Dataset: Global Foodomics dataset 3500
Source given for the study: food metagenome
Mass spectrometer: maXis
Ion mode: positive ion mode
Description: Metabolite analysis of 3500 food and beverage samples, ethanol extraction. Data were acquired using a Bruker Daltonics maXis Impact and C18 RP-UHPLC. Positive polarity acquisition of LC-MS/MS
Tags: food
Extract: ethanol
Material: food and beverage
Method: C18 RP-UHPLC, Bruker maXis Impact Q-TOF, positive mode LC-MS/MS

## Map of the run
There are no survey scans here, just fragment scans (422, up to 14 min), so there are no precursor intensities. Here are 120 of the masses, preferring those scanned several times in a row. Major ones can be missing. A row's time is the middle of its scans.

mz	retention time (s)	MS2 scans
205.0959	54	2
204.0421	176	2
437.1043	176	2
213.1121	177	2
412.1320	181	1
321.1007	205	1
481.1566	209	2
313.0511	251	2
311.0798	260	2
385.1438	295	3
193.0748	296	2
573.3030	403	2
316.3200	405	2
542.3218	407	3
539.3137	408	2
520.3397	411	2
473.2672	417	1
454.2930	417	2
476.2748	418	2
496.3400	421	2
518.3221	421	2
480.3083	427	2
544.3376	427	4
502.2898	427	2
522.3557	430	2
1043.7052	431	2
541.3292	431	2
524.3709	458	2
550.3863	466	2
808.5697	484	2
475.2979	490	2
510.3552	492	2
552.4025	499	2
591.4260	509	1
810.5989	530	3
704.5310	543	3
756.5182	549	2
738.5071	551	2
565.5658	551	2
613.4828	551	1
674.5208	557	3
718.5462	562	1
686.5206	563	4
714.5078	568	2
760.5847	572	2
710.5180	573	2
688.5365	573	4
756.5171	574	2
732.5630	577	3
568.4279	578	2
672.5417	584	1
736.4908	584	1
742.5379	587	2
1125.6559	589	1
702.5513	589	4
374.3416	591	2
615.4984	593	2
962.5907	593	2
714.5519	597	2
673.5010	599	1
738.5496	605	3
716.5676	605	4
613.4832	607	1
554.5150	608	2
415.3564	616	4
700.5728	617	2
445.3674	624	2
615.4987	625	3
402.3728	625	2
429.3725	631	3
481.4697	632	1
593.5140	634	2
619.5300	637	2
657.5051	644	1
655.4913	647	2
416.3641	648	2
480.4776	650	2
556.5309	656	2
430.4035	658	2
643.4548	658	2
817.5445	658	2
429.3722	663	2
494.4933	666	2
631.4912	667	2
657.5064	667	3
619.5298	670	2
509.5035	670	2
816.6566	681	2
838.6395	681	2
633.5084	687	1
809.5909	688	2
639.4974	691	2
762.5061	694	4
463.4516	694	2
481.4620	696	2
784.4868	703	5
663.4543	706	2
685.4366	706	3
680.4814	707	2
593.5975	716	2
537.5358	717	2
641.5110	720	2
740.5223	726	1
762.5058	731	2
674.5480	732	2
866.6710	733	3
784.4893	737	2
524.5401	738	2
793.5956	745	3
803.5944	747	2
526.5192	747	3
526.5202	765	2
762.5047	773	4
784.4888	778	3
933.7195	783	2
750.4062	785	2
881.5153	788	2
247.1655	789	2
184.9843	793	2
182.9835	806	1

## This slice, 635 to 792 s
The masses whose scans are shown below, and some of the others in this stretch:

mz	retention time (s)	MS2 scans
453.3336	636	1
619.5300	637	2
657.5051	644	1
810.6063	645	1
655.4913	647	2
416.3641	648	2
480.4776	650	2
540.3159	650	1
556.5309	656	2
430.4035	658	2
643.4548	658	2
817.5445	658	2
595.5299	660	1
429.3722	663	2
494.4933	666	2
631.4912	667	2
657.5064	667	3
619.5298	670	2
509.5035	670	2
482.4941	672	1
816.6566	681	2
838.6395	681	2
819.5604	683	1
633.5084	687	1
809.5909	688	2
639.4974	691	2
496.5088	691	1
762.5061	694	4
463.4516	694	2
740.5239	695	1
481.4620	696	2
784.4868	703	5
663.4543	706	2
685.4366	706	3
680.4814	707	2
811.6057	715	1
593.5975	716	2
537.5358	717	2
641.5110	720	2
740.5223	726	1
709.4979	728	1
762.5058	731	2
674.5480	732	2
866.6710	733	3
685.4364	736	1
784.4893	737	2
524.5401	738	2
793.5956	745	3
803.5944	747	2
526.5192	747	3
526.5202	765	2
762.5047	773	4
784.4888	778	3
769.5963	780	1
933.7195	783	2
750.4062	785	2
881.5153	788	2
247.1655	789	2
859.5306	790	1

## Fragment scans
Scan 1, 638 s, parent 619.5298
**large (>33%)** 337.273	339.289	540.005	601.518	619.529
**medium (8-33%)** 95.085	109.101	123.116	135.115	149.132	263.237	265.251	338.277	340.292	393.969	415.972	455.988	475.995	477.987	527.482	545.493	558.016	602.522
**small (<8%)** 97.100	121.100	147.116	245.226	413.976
C39H71O5+; most likely C39H70O5 as [M+H]+. No structure assigned.
Peak formulas, by exact mass:
  619.529 C39H71O5+ (precursor)
  601.518 C39H69O4+
  545.493 C36H65O3+
  527.482 C36H63O2+
  339.289 C21H39O3+
  337.273 C21H37O3+
  265.251 C18H33O+
  263.237 C18H31O+
  245.226 C18H29+
  149.132 C11H17+
  147.116 C11H15+
  135.115 C10H15+
  123.116 C9H15+
  121.100 C9H13+
  109.101 C8H13+
  97.100 C7H13+
  95.085 C7H11+

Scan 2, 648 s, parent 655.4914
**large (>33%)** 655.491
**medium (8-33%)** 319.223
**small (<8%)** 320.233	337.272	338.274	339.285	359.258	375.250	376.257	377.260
C39H68NaO6+; most likely C39H68O6 as [M+Na]+. No structure assigned.
Peak formulas, by exact mass:
  655.491 C39H68NaO6+ (precursor)
  359.258 C23H35O3+
  337.272 C21H37O3+

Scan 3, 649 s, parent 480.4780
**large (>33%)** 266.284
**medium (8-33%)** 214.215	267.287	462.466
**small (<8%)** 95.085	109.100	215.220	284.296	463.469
The ion is C31H62NO2+.
Peak formulas, by exact mass:
  462.466 C31H60NO+
  266.284 C18H36N+
  214.215 C13H28NO+
  109.100 C8H13+
  95.085 C7H11+

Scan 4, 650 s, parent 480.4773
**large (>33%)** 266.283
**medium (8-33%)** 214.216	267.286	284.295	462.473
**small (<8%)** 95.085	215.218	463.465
Likely the lipid Cer 31:0;O2 (C31H63NO3, [M+H-H2O]+).
Peak formulas, by exact mass:
  284.295 C18H38NO+
  266.283 C18H36N+
  214.216 C13H28NO+
  95.085 C7H11+

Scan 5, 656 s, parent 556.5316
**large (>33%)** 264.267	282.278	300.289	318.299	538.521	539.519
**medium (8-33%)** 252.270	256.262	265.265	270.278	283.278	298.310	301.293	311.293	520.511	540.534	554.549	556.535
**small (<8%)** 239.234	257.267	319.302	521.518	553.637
The ion is C34H70NO4+.
Peak formulas, by exact mass:
  318.299 C18H40NO3+
  311.293 C20H39O2+
  300.289 C18H38NO2+
  298.310 C19H40NO+
  282.278 C18H36NO+
  270.278 C17H36NO+
  264.267 C18H34N+
  256.262 C16H34NO+
  239.234 C16H31O+

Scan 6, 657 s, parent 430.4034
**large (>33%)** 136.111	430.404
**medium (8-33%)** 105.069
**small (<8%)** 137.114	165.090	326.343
By mass alone: 136.111 C9H14N+, 105.069 C8H9+. Formula candidates: C29H52NO+ 0.48.

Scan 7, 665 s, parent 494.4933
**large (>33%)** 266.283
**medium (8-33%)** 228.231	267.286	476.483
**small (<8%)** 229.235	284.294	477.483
The ion is C32H64NO2+.
Structure candidates for C32H63NO2 [M+H]+, most likely first:
  CCCCCCCCCCCCCC=CC(O)C(C)NC(=O)CCCCCCCCCCCCC (in silico), p=0.13
  N-[(E,2R)-1-hydroxyoctadec-4-en-2-yl]tetradecanamide, CCCCCCCCCCCCCC=CCC(CO)NC(=O)CCCCCCCCCCCCC, p=0.06
  N-(3-hydroxyoctadec-4-enyl)tetradecanamide, CCCCCCCCCCCCCC=CC(O)CCNC(=O)CCCCCCCCCCCCC, p=0.03
  other, p=0.78
Peak formulas, by exact mass:
  284.294 C18H38NO+
  266.283 C18H36N+
  228.231 C14H30NO+

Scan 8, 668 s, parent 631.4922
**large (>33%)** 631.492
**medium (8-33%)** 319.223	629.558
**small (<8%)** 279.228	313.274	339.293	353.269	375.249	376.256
C37H68NaO6+; most likely C37H68O6 as [M+Na]+. No structure assigned.
Peak formulas, by exact mass:
  631.492 C37H68NaO6+ (precursor)
  375.249 C21H36NaO4+

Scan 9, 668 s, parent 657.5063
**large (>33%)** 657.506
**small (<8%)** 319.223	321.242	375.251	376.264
Tentative composition C39H70NaO6+.
Peak formulas, by exact mass:
  657.506 C39H70NaO6+ (precursor)
  321.242 C20H33O3+

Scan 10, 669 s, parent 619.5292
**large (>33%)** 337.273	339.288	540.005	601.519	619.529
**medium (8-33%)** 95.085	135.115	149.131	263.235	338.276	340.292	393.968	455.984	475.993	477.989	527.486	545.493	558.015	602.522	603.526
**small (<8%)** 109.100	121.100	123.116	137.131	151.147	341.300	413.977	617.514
C39H71O5+; most likely C39H70O5 as [M+H]+. No structure assigned. Class: Glycerolipids.
Peak formulas, by exact mass:
  619.529 C39H71O5+ (precursor)
  601.519 C39H69O4+
  545.493 C36H65O3+
  339.288 C21H39O3+
  337.273 C21H37O3+
  263.235 C18H31O+
  151.147 C11H19+
  149.131 C11H17+
  137.131 C10H17+
  135.115 C10H15+
  123.116 C9H15+
  121.100 C9H13+
  109.100 C8H13+
  95.085 C7H11+

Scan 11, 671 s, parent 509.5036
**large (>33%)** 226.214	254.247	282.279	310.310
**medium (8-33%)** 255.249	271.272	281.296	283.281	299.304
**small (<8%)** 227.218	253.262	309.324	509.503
[M+H]+ of C32H64N2O2; a weak lead is N-[2-(tetradecanoylamino)ethyl]hexadecanamide, CCCCCCCCCCCCCCCC(=O)NCCNC(=O)CCCCCCCCCCCCC or something close to it.
Peak formulas, by exact mass:
  509.503 C32H65N2O2+ (precursor)
  310.310 C20H40NO+
  309.324 C20H41N2+
  299.304 C18H39N2O+
  282.279 C18H36NO+
  271.272 C16H35N2O+
  254.247 C16H32NO+
  253.262 C16H33N2+
  226.214 C14H28NO+

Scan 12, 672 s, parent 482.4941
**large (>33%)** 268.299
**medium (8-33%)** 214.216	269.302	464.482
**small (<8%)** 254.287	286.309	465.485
Formula C31H63NO2 ([M+H]+), rings plus double bonds: 1. No structure assigned.
Peak formulas, by exact mass:
  464.482 C31H62NO+
  286.309 C18H40NO+
  268.299 C18H38N+
  214.216 C13H28NO+

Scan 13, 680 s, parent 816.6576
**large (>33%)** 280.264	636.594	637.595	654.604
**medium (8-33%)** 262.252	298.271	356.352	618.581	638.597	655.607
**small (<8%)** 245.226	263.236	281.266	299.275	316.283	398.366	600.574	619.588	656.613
The ion is C46H90NO10+. Class: Sphingolipids. This scan alone may not settle the call.
Peak formulas, by exact mass:
  618.581 C40H76NO3+
  356.352 C22H46NO2+
  316.283 C18H38NO3+
  298.271 C18H36NO2+
  280.264 C18H34NO+
  263.236 C18H31O+
  262.252 C18H32N+
  245.226 C18H29+

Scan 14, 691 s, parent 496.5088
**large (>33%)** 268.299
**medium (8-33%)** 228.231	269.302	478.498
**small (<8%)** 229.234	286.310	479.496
[M+H]+ of C32H65NO2; a weak lead is N-(3-hydroxyoctadecan-2-yl)tetradecanamide, CCCCCCCCCCCCCCCC(O)C(C)NC(=O)CCCCCCCCCCCCC or something close to it.
Peak formulas, by exact mass:
  478.498 C32H64NO+
  286.310 C18H40NO+
  268.299 C18H38N+
  228.231 C14H30NO+

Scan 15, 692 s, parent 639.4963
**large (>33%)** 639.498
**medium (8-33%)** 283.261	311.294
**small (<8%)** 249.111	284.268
Tentative composition C41H67O5+.
Peak formulas, by exact mass:
  639.498 C41H67O5+ (precursor)
  311.294 C20H39O2+
  283.261 C18H35O2+
  249.111 C14H17O4+

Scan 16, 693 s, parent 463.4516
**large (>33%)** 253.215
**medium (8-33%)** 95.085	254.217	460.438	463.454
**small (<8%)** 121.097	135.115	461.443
Tentative composition C31H59O2+. This ion alone may not settle the call.
Peak formulas, by exact mass:
  253.215 C16H29O2+
  135.115 C10H15+
  95.085 C7H11+

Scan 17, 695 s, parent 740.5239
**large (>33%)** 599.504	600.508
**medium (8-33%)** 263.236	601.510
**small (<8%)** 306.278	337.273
Fragments are those of a phosphatidylethanolamine. Mass fits PE 36:4, C41H74NO8P, as [M+H]+.
Peak formulas, by exact mass:
  337.273 C21H37O3+
  306.278 C20H36NO+
  263.236 C18H31O+

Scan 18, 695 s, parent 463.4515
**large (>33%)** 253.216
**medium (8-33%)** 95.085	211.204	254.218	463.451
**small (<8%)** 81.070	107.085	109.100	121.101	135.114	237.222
The ion is C31H59O2+. This ion alone may not settle the call.
Peak formulas, by exact mass:
  463.451 C31H59O2+ (precursor)
  253.216 C16H29O2+
  211.204 C14H27O+
  121.101 C9H13+
  109.100 C8H13+
  107.085 C8H11+
  95.085 C7H11+
  81.070 C6H9+

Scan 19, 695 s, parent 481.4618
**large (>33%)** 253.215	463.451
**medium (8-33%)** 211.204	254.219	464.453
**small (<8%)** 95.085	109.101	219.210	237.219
C31H61O3+; most likely C31H60O3 as [M+H]+. No structure assigned.
Structure candidates for C31H60O3 [M+H]+, most likely first:
  25-hydroxyhentriacontane-14,16-dione, CCCCCCCCCCCCCC(=O)CC(=O)CCCCCCCCC(O)CCCCCC, p=0.08
  CCCCCCCCCCCCCC(=O)CC(=O)CCCCCCCCCCCC(O)CCC (in silico), p=0.03
  other, p=0.89
Peak formulas, by exact mass:
  463.451 C31H59O2+
  253.215 C16H29O2+
  237.219 C16H29O+
  219.210 C16H27+
  211.204 C14H27O+
  109.101 C8H13+
  95.085 C7H11+

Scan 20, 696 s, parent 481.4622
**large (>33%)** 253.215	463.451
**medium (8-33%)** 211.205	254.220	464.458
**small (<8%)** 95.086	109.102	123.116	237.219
C31H61O3+; most likely C31H60O3 as [M+H]+. No structure assigned.
Structure candidates for C31H60O3 [M+H]+, most likely first:
  25-hydroxyhentriacontane-14,16-dione, CCCCCCCCCCCCCC(=O)CC(=O)CCCCCCCCC(O)CCCCCC, p=0.08
  CCCCCCCCCCCCCC(=O)CC(=O)CCCCCCCCCCCC(O)CCC (in silico), p=0.03
  other, p=0.89
Peak formulas, by exact mass:
  463.451 C31H59O2+
  253.215 C16H29O2+
  237.219 C16H29O+
  211.205 C14H27O+
  123.116 C9H15+
  109.102 C8H13+
  95.086 C7H11+

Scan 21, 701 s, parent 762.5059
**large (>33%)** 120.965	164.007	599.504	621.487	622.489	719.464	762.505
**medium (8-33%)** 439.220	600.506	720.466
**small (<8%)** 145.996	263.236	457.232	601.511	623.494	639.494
Elutes with scan 17, and together they fit one molecule, C41H74NO8P, as [M+H]+ there and [M+Na]+ here. The ion is then C41H74NNaO8P+.
Peak formulas, by exact mass:
  762.505 C41H74NNaO8P+ (precursor)
  263.236 C18H31O+
  164.007 C2H8NNaO4P+
  145.996 C2H6NNaO3P+

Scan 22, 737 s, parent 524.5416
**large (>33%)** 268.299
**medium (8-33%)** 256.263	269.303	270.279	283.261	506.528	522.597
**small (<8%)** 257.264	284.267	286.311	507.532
C34H70NO2+; most likely C34H69NO2 as [M+H]+. No structure assigned.
Peak formulas, by exact mass:
  506.528 C34H68NO+
  283.261 C18H35O2+
  270.279 C17H36NO+
  268.299 C18H38N+
  256.263 C16H34NO+

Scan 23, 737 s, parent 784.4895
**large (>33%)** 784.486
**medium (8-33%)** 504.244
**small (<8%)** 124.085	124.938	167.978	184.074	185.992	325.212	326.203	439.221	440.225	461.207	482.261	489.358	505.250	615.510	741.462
The ion is best explained as C45H71NO8P+.
Peak formulas, by exact mass:
  784.486 C45H71NO8P+ (precursor)
  615.510 C43H67O2+
  504.244 C27H39NO6P+
  482.261 C25H41NO6P+
  461.207 C25H34O6P+
  439.221 C23H36O6P+

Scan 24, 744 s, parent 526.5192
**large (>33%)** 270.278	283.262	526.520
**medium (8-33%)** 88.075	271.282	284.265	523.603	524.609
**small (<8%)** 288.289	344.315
Formula candidates: C33H68NO3+ 0.65. Top candidate: [M+H]+ of C33H67NO3. Assuming C33H68NO3+: assigned ions: 344.315 C20H42NO3+, 288.289 C17H38NO2+, 283.262 C18H35O2+, 270.278 C17H36NO+, 88.075 C4H10NO+.

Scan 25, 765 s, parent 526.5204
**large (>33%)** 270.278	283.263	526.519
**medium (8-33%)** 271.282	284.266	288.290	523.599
Formula candidates: C33H68NO3+ 0.77. Top candidate: [M+H]+ of C33H67NO3. Assuming C33H68NO3+: peaks explained: 288.290 C17H38NO2+, 283.263 C18H35O2+, 270.278 C17H36NO+.

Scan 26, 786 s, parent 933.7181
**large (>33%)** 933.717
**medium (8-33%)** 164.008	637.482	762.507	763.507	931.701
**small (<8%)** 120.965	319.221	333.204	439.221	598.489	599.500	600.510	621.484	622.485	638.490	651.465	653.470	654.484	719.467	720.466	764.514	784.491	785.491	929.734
Tentative composition C57H98NaO8+. This scan alone may not settle the call.

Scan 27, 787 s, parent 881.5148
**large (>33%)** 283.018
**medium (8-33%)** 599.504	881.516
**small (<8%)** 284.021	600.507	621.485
C45H79NaO13P+; most likely C45H79O13P as [M+Na]+. No structure assigned. Class: Glycerophospholipids.
Peak formulas, by exact mass:
  881.516 C45H79NaO13P+ (precursor)
  599.504 C39H67O4+

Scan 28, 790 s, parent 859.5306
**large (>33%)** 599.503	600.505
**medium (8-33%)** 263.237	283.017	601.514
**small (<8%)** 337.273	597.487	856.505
Appears at about the same time as scan 27, and together they fit one molecule, C45H79O13P, as [M+Na]+ there and [M+H]+ here. A weak lead: PI 36:4, C45H79O13P, [M+H]+.
Peak formulas, by exact mass:
  601.514 C39H69O4+
  599.503 C39H67O4+
  597.487 C39H65O4+
  337.273 C21H37O3+
  283.017 C8H12O9P+
  263.237 C18H31O+

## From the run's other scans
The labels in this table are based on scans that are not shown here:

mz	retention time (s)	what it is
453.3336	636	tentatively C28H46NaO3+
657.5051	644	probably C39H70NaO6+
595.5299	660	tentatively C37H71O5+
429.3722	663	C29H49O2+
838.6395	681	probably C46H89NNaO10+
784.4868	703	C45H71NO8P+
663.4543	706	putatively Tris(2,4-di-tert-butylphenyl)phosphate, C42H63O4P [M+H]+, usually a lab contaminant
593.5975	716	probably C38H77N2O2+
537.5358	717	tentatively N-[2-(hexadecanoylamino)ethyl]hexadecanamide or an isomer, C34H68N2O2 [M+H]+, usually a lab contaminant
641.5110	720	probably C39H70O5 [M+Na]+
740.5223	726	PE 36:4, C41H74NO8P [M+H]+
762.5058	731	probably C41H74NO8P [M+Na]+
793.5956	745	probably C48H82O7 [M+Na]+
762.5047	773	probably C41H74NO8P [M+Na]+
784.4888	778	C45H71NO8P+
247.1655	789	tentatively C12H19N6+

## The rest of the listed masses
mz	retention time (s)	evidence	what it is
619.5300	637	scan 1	probably C39H70O5 [M+H]+
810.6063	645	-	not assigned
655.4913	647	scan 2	probably C39H68O6 [M+Na]+
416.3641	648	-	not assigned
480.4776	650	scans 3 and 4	likely Cer 31:0;O2, C31H63NO3 [M+H-H2O]+
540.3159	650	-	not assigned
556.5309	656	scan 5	C34H70NO4+
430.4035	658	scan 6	not assigned
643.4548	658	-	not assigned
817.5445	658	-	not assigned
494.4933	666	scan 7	C32H64NO2+
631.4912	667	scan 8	probably C37H68O6 [M+Na]+
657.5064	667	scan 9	tentatively C39H70NaO6+
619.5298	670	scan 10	probably C39H70O5 [M+H]+
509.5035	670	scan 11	tentatively N-[2-(tetradecanoylamino)ethyl]hexadecanamide or an isomer, C32H64N2O2 [M+H]+, usually a lab contaminant
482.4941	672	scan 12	probably C31H63NO2 [M+H]+
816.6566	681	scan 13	probably C46H90NO10+
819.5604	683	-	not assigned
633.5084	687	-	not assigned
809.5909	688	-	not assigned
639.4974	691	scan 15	tentatively C41H67O5+
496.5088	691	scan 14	tentatively N-(3-hydroxyoctadecan-2-yl)tetradecanamide or an isomer, C32H65NO2 [M+H]+
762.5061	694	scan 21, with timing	probably [M+Na]+ of the molecule that gives 740.5239 (PE 36:4)
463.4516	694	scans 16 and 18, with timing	probably [M+H-H2O]+ of the molecule that gives 481.4620 (C31H60O3)
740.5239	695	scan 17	PE 36:4, C41H74NO8P [M+H]+
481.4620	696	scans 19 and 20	probably C31H60O3 [M+H]+
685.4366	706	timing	probably [M+Na]+ of the molecule that gives 663.4543 (putatively Tris(2,4-di-tert-butylphenyl)phosphate), usually a lab contaminant
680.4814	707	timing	probably [M+NH4]+ of the molecule that gives 663.4543 (putatively Tris(2,4-di-tert-butylphenyl)phosphate), usually a lab contaminant
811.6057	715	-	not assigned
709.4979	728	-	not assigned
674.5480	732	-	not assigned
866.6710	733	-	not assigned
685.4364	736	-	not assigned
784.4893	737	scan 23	C45H71NO8P+
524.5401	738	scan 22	probably C34H69NO2 [M+H]+
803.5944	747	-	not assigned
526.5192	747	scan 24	not assigned
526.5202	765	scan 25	not assigned
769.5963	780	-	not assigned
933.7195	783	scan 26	tentatively C57H98NaO8+
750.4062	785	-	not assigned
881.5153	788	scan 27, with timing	probably [M+Na]+ of the molecule that gives 859.5306 (tentatively PI 36:4)
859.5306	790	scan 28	tentatively PI 36:4, C45H79O13P [M+H]+

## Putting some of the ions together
- At 695 s, 2 masses probably come from one molecule, PE 36:4 (C41H74NO8P): 740.5239 [M+H]+ and 762.5061 [M+Na]+.
- At 696 s, 2 masses probably come from one molecule, C31H60O3: 481.4620 [M+H]+ and 463.4516 [M+H-H2O]+.
- At 706 s, 3 masses probably come from one molecule, putatively Tris(2,4-di-tert-butylphenyl)phosphate (C42H63O4P), usually a lab contaminant: 663.4543 [M+H]+, 685.4366 [M+Na]+ and 680.4814 [M+NH4]+.
- At 790 s, 2 masses probably come from one molecule, tentatively PI 36:4 (C45H79O13P): 859.5306 [M+H]+ and 881.5153 [M+Na]+.